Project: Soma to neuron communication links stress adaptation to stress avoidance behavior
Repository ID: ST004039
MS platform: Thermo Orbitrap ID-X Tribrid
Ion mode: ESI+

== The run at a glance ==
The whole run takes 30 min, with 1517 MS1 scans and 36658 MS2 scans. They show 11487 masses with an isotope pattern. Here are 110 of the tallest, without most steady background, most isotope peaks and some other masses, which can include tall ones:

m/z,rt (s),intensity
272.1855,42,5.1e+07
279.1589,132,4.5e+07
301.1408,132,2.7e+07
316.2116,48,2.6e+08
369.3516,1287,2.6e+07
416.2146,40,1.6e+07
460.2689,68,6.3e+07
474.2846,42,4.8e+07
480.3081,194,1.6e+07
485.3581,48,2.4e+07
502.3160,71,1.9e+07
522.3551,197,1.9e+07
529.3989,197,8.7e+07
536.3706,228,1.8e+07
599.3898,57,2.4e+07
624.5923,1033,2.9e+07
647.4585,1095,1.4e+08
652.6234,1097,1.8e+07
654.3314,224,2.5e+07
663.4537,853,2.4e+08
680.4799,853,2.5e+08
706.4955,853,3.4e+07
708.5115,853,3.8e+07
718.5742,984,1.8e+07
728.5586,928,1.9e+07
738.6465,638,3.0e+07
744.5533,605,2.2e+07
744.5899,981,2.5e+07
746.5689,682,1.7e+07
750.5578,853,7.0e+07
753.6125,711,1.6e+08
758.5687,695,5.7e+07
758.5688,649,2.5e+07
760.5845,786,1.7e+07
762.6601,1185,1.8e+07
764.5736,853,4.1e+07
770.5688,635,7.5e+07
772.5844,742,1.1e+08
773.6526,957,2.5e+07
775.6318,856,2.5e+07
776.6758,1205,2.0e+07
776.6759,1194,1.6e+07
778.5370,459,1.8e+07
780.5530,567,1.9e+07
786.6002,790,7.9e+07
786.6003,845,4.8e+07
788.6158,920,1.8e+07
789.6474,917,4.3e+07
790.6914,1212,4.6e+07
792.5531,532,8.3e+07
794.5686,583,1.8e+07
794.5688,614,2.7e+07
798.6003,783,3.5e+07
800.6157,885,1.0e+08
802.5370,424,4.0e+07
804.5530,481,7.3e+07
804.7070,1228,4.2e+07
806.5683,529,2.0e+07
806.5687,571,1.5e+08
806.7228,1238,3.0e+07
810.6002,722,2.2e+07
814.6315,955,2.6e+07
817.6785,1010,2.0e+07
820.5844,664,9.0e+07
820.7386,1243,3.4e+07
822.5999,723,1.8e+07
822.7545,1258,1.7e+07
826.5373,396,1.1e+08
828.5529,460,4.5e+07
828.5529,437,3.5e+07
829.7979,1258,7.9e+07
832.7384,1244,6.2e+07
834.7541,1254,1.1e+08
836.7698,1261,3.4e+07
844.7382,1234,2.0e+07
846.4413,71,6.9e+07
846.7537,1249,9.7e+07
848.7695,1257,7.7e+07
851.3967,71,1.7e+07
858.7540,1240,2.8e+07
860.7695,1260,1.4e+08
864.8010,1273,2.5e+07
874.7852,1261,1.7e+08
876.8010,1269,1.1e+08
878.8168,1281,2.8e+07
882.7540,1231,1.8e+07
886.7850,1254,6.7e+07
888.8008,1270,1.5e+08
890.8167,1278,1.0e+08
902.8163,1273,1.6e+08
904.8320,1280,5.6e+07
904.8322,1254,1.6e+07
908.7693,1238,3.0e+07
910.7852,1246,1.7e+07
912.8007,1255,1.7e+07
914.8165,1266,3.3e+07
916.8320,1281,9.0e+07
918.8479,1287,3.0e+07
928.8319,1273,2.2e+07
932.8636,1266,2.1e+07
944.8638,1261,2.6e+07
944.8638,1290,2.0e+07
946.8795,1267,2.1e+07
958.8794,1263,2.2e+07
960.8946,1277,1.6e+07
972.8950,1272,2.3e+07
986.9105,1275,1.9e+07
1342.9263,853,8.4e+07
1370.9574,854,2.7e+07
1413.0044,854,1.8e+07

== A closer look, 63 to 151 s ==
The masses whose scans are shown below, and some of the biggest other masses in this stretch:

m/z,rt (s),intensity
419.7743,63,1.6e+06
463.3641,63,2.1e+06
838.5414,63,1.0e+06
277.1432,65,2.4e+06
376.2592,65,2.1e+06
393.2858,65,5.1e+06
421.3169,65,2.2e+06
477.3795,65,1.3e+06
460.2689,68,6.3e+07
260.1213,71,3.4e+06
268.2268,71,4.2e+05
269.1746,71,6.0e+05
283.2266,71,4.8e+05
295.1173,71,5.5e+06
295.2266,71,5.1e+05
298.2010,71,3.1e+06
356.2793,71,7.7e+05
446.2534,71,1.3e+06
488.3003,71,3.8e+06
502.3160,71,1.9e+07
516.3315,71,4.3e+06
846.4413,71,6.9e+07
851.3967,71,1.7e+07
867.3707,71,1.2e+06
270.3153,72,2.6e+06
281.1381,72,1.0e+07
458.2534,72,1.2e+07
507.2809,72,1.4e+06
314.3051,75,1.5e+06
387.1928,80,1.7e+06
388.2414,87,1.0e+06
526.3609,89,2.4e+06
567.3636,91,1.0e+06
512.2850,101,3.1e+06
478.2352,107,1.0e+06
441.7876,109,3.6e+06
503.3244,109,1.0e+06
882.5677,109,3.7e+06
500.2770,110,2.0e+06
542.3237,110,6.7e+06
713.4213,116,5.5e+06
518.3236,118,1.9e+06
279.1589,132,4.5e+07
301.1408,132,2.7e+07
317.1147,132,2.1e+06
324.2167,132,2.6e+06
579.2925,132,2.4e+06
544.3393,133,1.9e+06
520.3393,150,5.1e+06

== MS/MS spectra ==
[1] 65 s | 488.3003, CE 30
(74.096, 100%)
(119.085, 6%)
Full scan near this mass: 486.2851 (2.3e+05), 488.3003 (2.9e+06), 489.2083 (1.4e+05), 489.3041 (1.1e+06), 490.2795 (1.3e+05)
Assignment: Ion formula probably C28H42NO6+. A better scan would help confirm this.

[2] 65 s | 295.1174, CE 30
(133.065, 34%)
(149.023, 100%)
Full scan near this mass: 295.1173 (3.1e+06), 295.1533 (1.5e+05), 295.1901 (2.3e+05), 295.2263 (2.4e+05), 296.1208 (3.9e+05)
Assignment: Ion formula probably C15H19O6+.

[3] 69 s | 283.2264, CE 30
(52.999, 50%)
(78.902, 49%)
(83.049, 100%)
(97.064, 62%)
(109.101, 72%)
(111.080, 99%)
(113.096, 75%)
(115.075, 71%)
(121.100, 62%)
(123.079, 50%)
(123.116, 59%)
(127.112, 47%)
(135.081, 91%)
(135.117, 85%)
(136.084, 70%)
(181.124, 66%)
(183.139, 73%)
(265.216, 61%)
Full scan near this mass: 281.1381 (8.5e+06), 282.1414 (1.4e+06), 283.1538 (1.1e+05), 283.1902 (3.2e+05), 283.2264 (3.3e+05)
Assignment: The ion is C17H31O3+.

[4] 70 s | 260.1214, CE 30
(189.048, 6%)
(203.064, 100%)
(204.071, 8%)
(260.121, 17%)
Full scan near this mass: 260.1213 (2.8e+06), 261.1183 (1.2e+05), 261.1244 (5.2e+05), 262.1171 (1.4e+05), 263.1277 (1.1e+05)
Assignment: Level 4: C14H17N3S | [M+H]+.

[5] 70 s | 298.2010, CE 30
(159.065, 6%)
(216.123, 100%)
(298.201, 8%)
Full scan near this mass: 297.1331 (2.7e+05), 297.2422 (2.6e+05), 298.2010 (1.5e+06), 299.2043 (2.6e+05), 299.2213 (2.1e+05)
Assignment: The ion is C16H28NO4+.

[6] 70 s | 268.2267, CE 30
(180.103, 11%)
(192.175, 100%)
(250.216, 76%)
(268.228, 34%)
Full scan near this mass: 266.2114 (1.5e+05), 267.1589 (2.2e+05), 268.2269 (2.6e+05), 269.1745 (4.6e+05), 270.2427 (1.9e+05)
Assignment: The ion is C16H30NO2+.

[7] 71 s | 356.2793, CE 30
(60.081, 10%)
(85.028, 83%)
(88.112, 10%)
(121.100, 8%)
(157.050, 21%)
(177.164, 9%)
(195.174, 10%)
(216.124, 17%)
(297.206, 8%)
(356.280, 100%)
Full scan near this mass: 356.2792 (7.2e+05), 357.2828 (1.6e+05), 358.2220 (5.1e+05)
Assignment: CAR 13:1, C20H37NO4, [M+H]+; acylcarnitine by its class-specific fragments. Double-bond position and branching are not determined.

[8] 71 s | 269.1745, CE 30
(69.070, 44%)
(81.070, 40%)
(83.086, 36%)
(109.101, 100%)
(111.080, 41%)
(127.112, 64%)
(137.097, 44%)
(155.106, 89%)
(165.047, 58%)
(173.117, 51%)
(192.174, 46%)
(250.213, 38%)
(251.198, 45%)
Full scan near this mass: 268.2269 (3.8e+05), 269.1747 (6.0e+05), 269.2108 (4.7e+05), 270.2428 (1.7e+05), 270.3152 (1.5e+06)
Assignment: Ion formula probably C15H25O4+. The spectrum may be mixed.

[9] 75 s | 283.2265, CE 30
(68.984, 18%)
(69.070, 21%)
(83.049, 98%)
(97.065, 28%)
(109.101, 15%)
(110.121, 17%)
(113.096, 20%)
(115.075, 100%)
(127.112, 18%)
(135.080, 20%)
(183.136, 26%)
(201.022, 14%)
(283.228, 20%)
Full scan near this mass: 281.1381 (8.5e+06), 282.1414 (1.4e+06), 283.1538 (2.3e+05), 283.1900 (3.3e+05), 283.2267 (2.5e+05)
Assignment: Ion formula probably C17H31O3+. The spectrum may be mixed.

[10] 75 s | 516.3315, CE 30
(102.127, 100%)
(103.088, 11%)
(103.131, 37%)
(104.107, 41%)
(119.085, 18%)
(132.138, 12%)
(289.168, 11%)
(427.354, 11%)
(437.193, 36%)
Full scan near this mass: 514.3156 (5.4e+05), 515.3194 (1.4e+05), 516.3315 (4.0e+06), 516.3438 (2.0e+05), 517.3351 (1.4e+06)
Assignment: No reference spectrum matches. No formula scored well. By mass alone: 132.138 C7H18NO+, 104.107 C5H14NO+, 102.127 C6H16N+. Often a marker: 104.107 (choline); isomers are possible.

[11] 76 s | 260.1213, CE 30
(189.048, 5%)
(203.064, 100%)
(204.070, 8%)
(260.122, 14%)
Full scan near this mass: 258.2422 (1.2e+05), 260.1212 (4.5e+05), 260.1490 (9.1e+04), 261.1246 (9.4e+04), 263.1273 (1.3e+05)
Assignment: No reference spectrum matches. Formula candidates: C14H18N3S+, score 0.69.

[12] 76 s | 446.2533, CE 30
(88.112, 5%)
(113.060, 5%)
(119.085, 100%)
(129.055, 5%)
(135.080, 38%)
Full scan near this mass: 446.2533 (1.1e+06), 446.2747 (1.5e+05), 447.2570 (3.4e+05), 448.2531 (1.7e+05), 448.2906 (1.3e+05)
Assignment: Ion C25H36NO6+, likely [M+NH4]+ of C25H32O6; structure open.
Ranked candidates for C25H32O6 [M+NH4]+:
  Cc1ccc(C2OC(C(O)CO)C3OC(c4ccc(C)c(C)c4)OC(C)C3O2)cc1C (0.13)
  Cc1ccc(C2OC3COC(c4ccc(C(C)C)cc4)OC3C(C(O)CO)O2)cc1C (0.09)
  Cc1ccc(C2OCC3OC(c4ccc(C(C)C)cc4)OC(C(O)CO)C3O2)cc1C (0.05)
  none of these (0.73)

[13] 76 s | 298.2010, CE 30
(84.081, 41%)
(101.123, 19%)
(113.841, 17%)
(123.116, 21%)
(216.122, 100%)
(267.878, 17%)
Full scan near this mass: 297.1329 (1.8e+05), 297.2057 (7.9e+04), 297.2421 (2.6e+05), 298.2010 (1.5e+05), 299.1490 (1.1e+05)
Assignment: Ion formula probably C16H28NO4+.

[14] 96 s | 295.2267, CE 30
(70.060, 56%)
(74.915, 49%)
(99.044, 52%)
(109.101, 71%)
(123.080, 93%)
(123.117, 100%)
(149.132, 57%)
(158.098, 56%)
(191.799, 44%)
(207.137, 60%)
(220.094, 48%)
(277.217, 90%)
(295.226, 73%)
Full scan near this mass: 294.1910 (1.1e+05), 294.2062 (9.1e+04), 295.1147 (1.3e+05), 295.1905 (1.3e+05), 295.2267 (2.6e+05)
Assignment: The ion is C18H31O3+.

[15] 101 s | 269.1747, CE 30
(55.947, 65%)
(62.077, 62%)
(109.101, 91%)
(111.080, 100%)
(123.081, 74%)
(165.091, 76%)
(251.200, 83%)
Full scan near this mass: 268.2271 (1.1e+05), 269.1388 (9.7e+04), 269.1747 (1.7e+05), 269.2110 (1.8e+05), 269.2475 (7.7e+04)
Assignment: The ion is C15H25O4+. A better scan would help confirm this. The spectrum may be mixed.

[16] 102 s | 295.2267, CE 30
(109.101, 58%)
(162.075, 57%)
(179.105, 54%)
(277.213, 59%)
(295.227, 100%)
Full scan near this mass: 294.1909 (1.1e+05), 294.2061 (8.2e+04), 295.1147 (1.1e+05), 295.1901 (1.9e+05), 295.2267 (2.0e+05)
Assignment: The ion is C18H31O3+. A better scan would help confirm this. The spectrum may be mixed.

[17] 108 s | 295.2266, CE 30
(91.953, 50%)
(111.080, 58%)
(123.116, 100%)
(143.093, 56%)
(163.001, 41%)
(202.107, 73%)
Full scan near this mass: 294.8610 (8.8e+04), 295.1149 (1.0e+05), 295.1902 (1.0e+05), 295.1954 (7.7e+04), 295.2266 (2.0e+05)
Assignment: Ion formula probably C18H31O3+. The spectrum may be mixed.

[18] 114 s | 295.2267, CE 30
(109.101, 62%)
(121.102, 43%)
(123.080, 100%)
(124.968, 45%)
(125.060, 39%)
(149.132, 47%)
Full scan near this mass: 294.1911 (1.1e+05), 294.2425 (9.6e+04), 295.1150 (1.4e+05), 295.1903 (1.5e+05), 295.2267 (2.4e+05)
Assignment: Ion formula probably C18H31O3+. The spectrum may be mixed.
Ranked candidates for C18H30O3 [M+H]+:
  13-[(2S)-2-methyl-5-oxo-2H-furan-4-yl]tridecanal, CC1C=C(CCCCCCCCCCCCC=O)C(=O)O1 (0.12)
  1-adamantylmethoxymethyl 2,2-dimethylbutanoate, CCC(C)(C)C(=O)OCOCC12CC3CC(CC(C3)C1)C2 (0.04)
  none of these (0.84)

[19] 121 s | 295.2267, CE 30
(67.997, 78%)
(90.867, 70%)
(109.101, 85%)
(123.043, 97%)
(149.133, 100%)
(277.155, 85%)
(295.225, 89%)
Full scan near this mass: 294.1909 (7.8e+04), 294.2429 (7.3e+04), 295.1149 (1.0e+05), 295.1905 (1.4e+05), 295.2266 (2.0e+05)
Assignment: The ion is C18H31O3+. A better scan would help confirm this. The spectrum may be mixed.

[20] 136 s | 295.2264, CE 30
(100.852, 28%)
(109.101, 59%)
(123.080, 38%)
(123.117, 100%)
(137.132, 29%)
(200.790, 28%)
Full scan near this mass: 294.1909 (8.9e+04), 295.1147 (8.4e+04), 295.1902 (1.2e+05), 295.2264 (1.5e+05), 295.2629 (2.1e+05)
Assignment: The ion is C18H31O3+.

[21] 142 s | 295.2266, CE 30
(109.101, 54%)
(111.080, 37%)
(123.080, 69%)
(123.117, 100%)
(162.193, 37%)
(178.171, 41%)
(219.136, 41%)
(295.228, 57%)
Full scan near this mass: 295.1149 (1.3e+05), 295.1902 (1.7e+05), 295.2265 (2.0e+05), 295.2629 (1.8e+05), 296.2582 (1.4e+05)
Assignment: Ion formula probably C18H31O3+. The spectrum may be mixed.
Ranked candidates for C18H30O3 [M+H]+:
  CC(=O)OCCC(=O)C1(C)CCC2C(C)(C)CCCC21C (0.10)
  none of these (0.90)

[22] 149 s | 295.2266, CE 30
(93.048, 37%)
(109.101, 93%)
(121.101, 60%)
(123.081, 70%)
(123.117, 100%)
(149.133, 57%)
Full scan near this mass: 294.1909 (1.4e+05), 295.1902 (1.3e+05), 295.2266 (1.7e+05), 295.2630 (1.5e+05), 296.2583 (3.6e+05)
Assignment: Ion formula probably C18H31O3+. The spectrum may be mixed.

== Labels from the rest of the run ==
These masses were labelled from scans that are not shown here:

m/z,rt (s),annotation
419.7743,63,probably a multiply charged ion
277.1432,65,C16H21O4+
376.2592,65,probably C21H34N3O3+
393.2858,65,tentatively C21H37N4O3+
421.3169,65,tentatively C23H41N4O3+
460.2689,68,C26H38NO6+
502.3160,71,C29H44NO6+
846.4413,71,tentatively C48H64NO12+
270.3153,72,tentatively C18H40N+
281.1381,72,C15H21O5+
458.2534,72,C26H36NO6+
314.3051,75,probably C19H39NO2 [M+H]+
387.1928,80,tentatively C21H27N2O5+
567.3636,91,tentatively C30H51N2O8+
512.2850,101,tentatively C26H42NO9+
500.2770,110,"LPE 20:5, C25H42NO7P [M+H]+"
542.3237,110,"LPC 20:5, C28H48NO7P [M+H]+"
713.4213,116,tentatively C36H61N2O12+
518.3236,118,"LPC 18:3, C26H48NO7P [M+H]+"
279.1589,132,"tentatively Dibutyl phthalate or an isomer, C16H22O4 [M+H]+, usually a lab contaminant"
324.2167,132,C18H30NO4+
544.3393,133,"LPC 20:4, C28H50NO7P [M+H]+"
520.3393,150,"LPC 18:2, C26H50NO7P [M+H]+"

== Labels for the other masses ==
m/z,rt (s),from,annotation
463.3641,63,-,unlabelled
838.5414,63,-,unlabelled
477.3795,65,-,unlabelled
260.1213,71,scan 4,probably C14H17N3S [M+H]+
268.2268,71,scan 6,C16H30NO2+
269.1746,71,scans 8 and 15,tentatively C15H25O4+ (the spectrum may be mixed)
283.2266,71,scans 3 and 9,C17H31O3+
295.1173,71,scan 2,tentatively C15H19O6+
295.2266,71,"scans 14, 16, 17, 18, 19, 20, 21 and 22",C18H31O3+
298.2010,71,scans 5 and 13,C16H28NO4+
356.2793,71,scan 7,"CAR 13:1, C20H37NO4 [M+H]+"
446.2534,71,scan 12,probably C25H32O6 [M+NH4]+
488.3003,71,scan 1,tentatively C28H42NO6+
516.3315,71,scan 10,unlabelled
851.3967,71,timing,probably [M+Na]+ of the molecule that gives 846.4413 (tentatively C48H60O12)
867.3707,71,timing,probably [M+K]+ of the molecule that gives 846.4413 (tentatively C48H60O12)
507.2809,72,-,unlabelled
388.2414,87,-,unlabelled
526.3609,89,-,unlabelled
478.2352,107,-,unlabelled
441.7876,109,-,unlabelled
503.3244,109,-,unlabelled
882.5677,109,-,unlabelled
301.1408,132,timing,"probably [M+Na]+ of the molecule that gives 279.1589 (tentatively Dibutyl phthalate or an isomer), usually a lab contaminant"
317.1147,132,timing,"probably [M+K]+ of the molecule that gives 279.1589 (tentatively Dibutyl phthalate or an isomer), usually a lab contaminant"
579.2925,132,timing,"probably [2M+Na]+ of the molecule that gives 279.1589 (tentatively Dibutyl phthalate or an isomer), usually a lab contaminant"

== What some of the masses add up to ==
- At 71 s, 3 masses probably come from one molecule, C48H60O12: 846.4413 [M+NH4]+, 851.3967 [M+Na]+ and 867.3707 [M+K]+.
- At 132 s, 4 masses probably come from one molecule, tentatively Dibutyl phthalate or an isomer (C16H22O4), usually a lab contaminant: 279.1589 [M+H]+, 301.1408 [M+Na]+, 317.1147 [M+K]+ and 579.2925 [2M+Na]+.